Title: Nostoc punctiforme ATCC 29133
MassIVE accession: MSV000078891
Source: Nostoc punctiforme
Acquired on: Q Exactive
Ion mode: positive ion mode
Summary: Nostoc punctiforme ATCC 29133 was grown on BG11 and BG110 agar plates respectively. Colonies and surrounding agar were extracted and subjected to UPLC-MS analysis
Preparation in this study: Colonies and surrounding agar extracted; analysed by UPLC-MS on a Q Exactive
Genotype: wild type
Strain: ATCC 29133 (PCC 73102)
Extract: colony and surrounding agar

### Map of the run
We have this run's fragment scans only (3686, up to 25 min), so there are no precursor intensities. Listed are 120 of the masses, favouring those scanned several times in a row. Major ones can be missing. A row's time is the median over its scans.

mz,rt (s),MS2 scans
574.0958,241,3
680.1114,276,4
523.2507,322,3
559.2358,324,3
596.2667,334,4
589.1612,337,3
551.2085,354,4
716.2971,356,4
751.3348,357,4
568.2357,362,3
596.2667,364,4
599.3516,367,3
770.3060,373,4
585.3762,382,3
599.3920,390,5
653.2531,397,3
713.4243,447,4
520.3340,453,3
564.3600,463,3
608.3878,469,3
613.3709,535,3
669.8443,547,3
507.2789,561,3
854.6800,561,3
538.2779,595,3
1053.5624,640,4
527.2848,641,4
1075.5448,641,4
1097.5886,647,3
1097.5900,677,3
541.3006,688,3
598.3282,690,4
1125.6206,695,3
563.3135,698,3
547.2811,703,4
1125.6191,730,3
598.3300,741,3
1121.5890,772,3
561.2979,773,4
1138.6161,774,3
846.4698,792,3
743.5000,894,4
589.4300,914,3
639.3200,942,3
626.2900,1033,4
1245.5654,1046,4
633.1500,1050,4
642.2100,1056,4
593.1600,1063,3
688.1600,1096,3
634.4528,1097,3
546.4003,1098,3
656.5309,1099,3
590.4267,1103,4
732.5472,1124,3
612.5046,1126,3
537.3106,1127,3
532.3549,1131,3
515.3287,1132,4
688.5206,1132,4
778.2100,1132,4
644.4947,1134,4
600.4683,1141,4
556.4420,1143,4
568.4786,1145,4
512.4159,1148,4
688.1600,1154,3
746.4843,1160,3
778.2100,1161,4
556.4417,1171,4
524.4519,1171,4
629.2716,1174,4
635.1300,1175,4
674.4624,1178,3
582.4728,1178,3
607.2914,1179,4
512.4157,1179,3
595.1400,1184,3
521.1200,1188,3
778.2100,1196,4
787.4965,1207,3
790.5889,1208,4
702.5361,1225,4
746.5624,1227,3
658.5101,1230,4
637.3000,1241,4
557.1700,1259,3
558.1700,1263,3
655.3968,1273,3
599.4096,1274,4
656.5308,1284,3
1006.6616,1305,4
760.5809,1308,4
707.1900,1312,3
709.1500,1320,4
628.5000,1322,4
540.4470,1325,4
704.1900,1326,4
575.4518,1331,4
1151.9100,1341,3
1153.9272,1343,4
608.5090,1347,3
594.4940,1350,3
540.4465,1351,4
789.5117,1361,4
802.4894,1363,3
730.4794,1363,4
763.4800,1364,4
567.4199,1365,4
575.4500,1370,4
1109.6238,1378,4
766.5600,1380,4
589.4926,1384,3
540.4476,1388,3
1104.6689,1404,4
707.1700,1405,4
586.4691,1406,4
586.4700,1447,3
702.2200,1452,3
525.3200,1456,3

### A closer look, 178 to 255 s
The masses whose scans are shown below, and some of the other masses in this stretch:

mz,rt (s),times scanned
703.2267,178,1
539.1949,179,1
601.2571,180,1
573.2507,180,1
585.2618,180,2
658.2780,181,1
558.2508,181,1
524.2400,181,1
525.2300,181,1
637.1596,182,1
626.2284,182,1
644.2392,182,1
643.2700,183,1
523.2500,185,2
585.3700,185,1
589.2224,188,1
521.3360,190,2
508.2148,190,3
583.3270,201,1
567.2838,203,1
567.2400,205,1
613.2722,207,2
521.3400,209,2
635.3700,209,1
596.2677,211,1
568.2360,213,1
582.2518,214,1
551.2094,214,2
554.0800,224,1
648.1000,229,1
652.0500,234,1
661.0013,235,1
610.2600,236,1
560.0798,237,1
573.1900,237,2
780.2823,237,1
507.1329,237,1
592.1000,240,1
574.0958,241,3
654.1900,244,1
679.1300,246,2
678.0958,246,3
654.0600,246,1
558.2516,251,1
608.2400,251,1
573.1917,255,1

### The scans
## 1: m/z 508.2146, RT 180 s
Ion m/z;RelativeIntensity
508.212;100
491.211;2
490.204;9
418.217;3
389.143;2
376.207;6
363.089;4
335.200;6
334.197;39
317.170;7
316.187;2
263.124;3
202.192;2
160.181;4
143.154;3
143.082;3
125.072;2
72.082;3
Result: Low-mass fragments fit 160.181 C8H22N3+, 143.154 C8H19N2+, 143.082 C6H11N2O2+, 125.072 C6H9N2O+, 72.082 C4H10N+. No confident formula. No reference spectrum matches.

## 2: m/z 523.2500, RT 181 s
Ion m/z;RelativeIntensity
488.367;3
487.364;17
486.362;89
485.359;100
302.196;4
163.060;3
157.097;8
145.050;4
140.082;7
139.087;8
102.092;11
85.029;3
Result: Low-mass fragments fit 140.082 C6H10N3O+, 102.092 C5H12NO+. No confident formula. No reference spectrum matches.

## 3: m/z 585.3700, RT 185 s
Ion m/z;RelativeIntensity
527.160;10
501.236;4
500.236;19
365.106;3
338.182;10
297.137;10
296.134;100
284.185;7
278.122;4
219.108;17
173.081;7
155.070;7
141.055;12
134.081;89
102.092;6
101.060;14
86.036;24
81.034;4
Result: Low-mass fragments fit 134.081 C5H12NO3+, 102.092 C5H12NO+, 101.060 C5H9O2+. No confident formula. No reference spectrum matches.

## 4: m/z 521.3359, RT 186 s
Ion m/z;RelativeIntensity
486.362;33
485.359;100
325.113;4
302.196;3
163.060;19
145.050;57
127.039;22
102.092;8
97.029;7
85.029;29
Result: Low-mass fragments fit 102.092 C5H12NO+, 97.029 C5H5O2+, 85.029 C4H5O2+. No confident formula. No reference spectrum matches.

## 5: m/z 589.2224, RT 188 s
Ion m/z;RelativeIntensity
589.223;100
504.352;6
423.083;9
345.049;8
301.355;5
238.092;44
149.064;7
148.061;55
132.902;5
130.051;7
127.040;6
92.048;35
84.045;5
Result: Low-mass fragments fit 130.051 C5H8NO3+, 127.040 C6H7O3+, 84.045 C4H6NO+. Ranked ion formulas (unconfirmed): C29H37N2O9S+ 0.11. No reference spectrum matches.

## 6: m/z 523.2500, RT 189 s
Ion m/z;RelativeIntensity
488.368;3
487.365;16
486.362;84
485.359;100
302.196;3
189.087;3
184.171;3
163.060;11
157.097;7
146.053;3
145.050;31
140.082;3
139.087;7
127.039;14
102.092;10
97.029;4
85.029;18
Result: Low-mass fragments fit 102.092 C5H12NO+, 85.029 C4H5O2+. No confident formula. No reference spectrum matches.

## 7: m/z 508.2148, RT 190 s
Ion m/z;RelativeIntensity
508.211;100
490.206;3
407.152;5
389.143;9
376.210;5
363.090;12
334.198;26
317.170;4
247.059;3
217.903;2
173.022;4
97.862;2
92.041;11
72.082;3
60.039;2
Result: Neutral losses: H2O to 490.206. Low-mass fragments fit 72.082 C4H10N+. No confident formula. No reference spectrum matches.

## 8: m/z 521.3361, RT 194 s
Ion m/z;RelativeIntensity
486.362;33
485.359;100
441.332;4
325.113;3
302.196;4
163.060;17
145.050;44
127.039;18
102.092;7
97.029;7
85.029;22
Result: Low-mass fragments fit 102.092 C5H12NO+, 97.029 C5H5O2+, 85.029 C4H5O2+. No confident formula. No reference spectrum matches.

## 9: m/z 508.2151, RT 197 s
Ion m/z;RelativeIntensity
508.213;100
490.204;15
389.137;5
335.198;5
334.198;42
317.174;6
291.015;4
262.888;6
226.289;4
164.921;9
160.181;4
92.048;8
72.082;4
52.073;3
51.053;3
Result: Low-mass fragments fit 160.181 C8H22N3+, 72.082 C4H10N+. Ranked ion formulas (unconfirmed): C20H34N3O12+ 0.11. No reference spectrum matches.

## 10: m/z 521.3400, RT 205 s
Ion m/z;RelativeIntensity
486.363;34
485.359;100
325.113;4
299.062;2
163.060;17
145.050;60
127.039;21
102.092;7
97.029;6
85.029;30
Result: Low-mass fragments fit 102.092 C5H12NO+, 97.029 C5H5O2+, 85.029 C4H5O2+. No confident formula. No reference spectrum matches.

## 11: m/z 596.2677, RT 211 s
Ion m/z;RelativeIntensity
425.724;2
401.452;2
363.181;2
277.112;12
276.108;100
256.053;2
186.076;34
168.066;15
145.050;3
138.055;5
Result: Ion formula probably C24H42N3O14+. (p = 0.83). Likely class: Organooxygen compounds.
Fragment ions:
  138.055 = C7H8NO2+
  168.066 = C8H10NO3+
  186.076 = C8H12NO4+
  276.108 = C11H18NO7+

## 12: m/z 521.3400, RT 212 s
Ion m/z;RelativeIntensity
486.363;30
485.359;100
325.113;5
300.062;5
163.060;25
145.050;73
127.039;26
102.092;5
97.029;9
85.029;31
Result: Low-mass fragments fit 102.092 C5H12NO+, 97.029 C5H5O2+, 85.029 C4H5O2+. No confident formula. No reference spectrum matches.

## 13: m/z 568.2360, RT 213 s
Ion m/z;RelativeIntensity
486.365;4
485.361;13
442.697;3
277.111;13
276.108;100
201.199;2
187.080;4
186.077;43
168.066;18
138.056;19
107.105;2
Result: Composition C22H38N3O14+; not identified further. (p = 0.93).
Fragment ions:
  138.056 = C7H8NO2+
  168.066 = C8H10NO3+
  186.077 = C8H12NO4+
  276.108 = C11H18NO7+

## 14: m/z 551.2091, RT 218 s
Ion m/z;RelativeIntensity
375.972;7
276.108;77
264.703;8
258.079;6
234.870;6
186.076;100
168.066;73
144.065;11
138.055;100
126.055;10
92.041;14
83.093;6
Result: Composition C22H35N2O14+; not identified further. (p = 0.94).
Fragment ions:
  126.055 = C6H8NO2+
  138.055 = C7H8NO2+
  144.065 = C6H10NO3+
  168.066 = C8H10NO3+
  186.076 = C8H12NO4+
  258.079 = C14H12NO4+
  276.108 = C11H18NO7+

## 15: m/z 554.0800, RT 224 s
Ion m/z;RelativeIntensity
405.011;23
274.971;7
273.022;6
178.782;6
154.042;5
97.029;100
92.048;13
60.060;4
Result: Ion C14H26N3O16P2+, likely [M+NH4]+ of C14H22N2O16P2; structure open. (p = 0.95). Likely class: Pyrimidine nucleotides.
Fragment ions:
  97.029 = C5H5O2+
  273.022 = C5H9N2O11+
  274.971 = C7H4N2O8P+
  405.011 = C9H15N2O12P2+ (loss of C5H11NO4)

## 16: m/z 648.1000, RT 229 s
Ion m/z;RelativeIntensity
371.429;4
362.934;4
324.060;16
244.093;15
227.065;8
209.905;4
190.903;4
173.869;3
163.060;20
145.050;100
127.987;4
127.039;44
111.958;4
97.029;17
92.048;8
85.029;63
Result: Low-mass fragments fit 97.029 C5H5O2+, 85.029 C4H5O2+. No confident formula. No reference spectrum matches.

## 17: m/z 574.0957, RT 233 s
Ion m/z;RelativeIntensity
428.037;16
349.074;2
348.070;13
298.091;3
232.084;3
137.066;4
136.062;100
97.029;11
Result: Ion C16H26N5O14P2+, likely [M+H]+ of C16H25N5O14P2; structure open. (p = 1.00).
Fragment ions:
  97.029 = C5H5O2+
Ranked candidates for C16H25N5O14P2 [M+H]+:
  0.17 CC1OC(OP(=O)(O)OP(=O)(O)OCC2OC(n3cnc4c(N)ncnc43)C(O)C2O)C(O)C(O)C1O
  0.04 CC(OP(=O)(OCC1OC(n2cnc3c(N)ncnc32)C(O)C1O)OP(=O)(O)O)C(O)C(O)C(O)C=O
  0.79 other

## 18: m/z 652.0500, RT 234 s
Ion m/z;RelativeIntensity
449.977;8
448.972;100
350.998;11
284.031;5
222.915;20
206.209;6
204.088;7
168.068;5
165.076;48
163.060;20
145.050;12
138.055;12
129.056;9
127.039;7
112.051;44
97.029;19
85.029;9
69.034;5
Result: Neutral losses: C8H13NO5 to 448.972. Low-mass fragments fit 129.056 C6H9O3+, 85.029 C4H5O2+, 69.034 C4H5O+. No confident formula. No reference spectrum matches.

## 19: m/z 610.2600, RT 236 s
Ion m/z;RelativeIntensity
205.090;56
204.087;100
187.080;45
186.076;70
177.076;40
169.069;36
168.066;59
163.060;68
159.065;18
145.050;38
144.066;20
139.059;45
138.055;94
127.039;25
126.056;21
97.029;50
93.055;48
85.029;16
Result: Low-mass fragments fit 144.066 C6H10NO3+, 126.056 C6H8NO2+, 97.029 C5H5O2+, 93.055 C3H9O3+, 85.029 C4H5O2+. No confident formula. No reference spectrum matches.

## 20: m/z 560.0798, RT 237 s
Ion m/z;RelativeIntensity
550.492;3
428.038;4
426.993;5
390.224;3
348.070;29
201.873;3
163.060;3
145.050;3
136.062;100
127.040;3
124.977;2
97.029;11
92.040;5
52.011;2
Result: Adenosine 5'-diphosphoribose, Nc1ncnc2c1ncn2C1OC(COP(=O)(O)OP(=O)(O)OCC(O)C(O)C(O)C=O)C(O)C1O or a close isomer (C15H23N5O14P2, [M+H]+). (p = 0.98). Likely class: Purine nucleotides.
Fragment ions:
  97.029 = C5H5O2+
  136.062 = C5H6N5+
Ranked candidates for C15H23N5O14P2 [M+H]+:
  0.13 Adenosine 5'-diphosphoribose, Nc1ncnc2c1ncn2C1OC(COP(=O)(O)OP(=O)(O)OCC2OC(O)C(O)C2O)C(O)C1O
  0.87 other

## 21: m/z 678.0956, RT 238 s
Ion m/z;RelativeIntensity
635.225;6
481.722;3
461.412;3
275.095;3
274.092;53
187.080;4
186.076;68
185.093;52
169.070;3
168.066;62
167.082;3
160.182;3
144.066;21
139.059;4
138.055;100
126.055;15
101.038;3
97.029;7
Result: Tentatively UDP-N-acetyl-3-(1-carboxyvinyl)-glucosamine, C=C(OC1C(O)C(CO)OC(OP(=O)(O)OP(=O)(O)OCC2OC(n3ccc(=O)[nH]c3=O)C(O)C2O)C1NC(C)=O)C(=O)O or a related isomer (C20H29N3O19P2, [M+H]+). (p = 0.50).
Fragment ions:
  97.029 = C5H5O2+
  126.055 = C6H8NO2+
  138.055 = C7H8NO2+
  144.066 = C6H10NO3+
  168.066 = C8H10NO3+
  185.093 = C8H13N2O3+
  186.076 = C8H12NO4+
Ranked candidates for C20H29N3O19P2 [M+H]+:
  0.28 UDP-N-acetyl-3-(1-carboxyvinyl)-glucosamine, C=C(OC1C(O)C(CO)OC(OP(=O)(O)OP(=O)(O)OCC2OC(n3ccc(=O)[nH]c3=O)C(O)C2O)C1NC(C)=O)C(=O)O
  0.72 other

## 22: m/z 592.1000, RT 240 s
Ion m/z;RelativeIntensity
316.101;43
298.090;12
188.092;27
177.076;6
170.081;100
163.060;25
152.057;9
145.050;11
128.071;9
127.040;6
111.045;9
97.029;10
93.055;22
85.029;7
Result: Low-mass fragments fit 127.040 C6H7O3+, 111.045 C6H7O2+, 97.029 C5H5O2+, 93.055 C3H9O3+, 85.029 C4H5O2+. No confident formula. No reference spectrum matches.

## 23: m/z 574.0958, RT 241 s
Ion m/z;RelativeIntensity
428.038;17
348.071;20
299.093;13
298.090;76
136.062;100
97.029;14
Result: Ion C16H26N5O14P2+, likely [M+H]+ of C16H25N5O14P2; structure open. (p = 0.91). Likely class: Purine nucleotides. This scan alone may not settle the call.
Fragment ions:
  97.029 = C5H5O2+
Ranked candidates for C16H25N5O14P2 [M+H]+:
  0.15 CC1OC(OP(=O)(O)OP(=O)(O)OCC2OC(n3cnc4c(N)ncnc43)C(O)C2O)C(O)C(O)C1O
  0.03 CC(OP(=O)(OCC1OC(n2cnc3c(N)ncnc32)C(O)C1O)OP(=O)(O)O)C(O)C(O)C(O)C=O
  0.82 other

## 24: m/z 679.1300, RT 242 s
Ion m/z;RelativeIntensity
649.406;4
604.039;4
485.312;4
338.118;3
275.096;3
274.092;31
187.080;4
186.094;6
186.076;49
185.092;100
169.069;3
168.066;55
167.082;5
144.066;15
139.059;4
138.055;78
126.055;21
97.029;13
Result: Low-mass fragments fit 144.066 C6H10NO3+, 97.029 C5H5O2+. No confident formula. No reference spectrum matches.

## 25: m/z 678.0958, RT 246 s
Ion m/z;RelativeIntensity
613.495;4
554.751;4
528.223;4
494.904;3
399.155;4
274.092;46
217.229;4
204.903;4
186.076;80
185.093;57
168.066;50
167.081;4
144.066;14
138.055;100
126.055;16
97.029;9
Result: Tentatively UDP-N-acetyl-3-(1-carboxyvinyl)-glucosamine, C=C(OC1C(O)C(CO)OC(OP(=O)(O)OP(=O)(O)OCC2OC(n3ccc(=O)[nH]c3=O)C(O)C2O)C1NC(C)=O)C(=O)O or a related isomer (C20H29N3O19P2, [M+H]+). (p = 0.50).
Fragment ions:
  97.029 = C5H5O2+
  126.055 = C6H8NO2+
  138.055 = C7H8NO2+
  144.066 = C6H10NO3+
  168.066 = C8H10NO3+
  185.093 = C8H13N2O3+
  186.076 = C8H12NO4+
Ranked candidates for C20H29N3O19P2 [M+H]+:
  0.28 UDP-N-acetyl-3-(1-carboxyvinyl)-glucosamine, C=C(OC1C(O)C(CO)OC(OP(=O)(O)OP(=O)(O)OCC2OC(n3ccc(=O)[nH]c3=O)C(O)C2O)C1NC(C)=O)C(=O)O
  0.72 other

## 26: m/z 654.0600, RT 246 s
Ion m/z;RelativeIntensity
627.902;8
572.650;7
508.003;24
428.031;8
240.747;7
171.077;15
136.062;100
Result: Ion C16H27N5O17P3+, likely [M+H]+ of C16H26N5O17P3; structure open. (p = 0.89).
Fragment ions:
  171.077 = C7H11N2O3+
Ranked candidates for C16H26N5O17P3 [M+H]+:
  0.09 COC1OC(COP(=O)(O)OP(=O)(O)OCC2OC(n3cnc4c(N)ncnc43)C(OP(=O)(O)O)C2O)C(O)C1O (in silico)
  0.05 CC1OC(OP(=O)(O)OP(=O)(O)OCC2OC(n3cnc4c(N)ncnc43)C(O)C2OP(=O)(O)O)C(O)C(O)C1O (in silico)
  0.05 CC1OC(OP(=O)(O)OP(=O)(O)OCC2OC(n3cnc4c(N)ncnc43)C(OP(=O)(O)O)C2O)C(O)C(O)C1O (in silico)
  0.81 other

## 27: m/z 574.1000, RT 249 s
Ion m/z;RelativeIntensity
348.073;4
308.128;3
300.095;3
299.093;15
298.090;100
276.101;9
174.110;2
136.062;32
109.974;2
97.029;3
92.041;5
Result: Ranked ion formulas (unconfirmed): C16H29N3NaO14S2+ 0.09. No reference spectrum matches.

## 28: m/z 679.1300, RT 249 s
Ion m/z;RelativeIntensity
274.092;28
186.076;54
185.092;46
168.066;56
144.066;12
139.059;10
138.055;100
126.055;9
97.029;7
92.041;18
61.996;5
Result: Low-mass fragments fit 144.066 C6H10NO3+, 97.029 C5H5O2+. No confident formula. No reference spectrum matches.

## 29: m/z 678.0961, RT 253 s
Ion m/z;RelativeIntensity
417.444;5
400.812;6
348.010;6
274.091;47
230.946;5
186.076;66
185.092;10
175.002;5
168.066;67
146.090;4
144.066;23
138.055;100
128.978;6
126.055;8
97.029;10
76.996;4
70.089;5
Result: Tentatively UDP-N-acetyl-3-(1-carboxyvinyl)-glucosamine, C=C(OC1C(O)C(CO)OC(OP(=O)(O)OP(=O)(O)OCC2OC(n3ccc(=O)[nH]c3=O)C(O)C2O)C1NC(C)=O)C(=O)O or a related isomer (C20H29N3O19P2, [M+H]+). (p = 0.50).
Fragment ions:
  97.029 = C5H5O2+
  126.055 = C6H8NO2+
  138.055 = C7H8NO2+
  144.066 = C6H10NO3+
  168.066 = C8H10NO3+
  186.076 = C8H12NO4+
  230.946 = C3H5O8P2+
Ranked candidates for C20H29N3O19P2 [M+H]+:
  0.28 UDP-N-acetyl-3-(1-carboxyvinyl)-glucosamine, C=C(OC1C(O)C(CO)OC(OP(=O)(O)OP(=O)(O)OCC2OC(n3ccc(=O)[nH]c3=O)C(O)C2O)C1NC(C)=O)C(=O)O
  0.72 other

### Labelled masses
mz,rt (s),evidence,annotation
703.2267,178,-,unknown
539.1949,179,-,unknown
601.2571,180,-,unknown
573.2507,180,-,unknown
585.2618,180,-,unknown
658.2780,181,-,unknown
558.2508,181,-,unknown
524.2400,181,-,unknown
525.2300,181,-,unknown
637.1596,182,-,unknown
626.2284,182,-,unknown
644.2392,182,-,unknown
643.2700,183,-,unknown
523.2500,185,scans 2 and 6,unknown
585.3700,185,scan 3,unknown
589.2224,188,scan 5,unknown
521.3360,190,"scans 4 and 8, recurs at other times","unknown (perhaps background, or a peak's tail)"
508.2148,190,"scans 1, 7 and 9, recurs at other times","unknown (perhaps background, or a peak's tail)"
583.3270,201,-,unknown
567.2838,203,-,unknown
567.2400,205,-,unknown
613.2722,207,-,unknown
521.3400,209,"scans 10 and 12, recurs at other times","unknown (perhaps background, or a peak's tail)"
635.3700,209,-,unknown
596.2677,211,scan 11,tentatively C24H42N3O14+
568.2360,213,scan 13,C22H38N3O14+
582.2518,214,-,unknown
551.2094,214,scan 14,C22H35N2O14+
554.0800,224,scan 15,probably C14H22N2O16P2 [M+NH4]+
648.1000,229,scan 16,unknown
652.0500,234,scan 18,unknown
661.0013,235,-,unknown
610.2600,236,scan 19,unknown
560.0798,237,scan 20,"Adenosine 5'-diphosphoribose or an isomer, C15H23N5O14P2 [M+H]+"
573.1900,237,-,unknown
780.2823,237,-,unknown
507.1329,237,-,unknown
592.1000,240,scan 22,unknown
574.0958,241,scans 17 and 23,probably C16H25N5O14P2 [M+H]+
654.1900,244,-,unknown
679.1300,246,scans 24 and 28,unknown
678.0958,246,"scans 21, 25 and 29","tentatively UDP-N-acetyl-3-(1-carboxyvinyl)-glucosamine or an isomer, C20H29N3O19P2 [M+H]+"
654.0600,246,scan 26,probably C16H26N5O17P3 [M+H]+
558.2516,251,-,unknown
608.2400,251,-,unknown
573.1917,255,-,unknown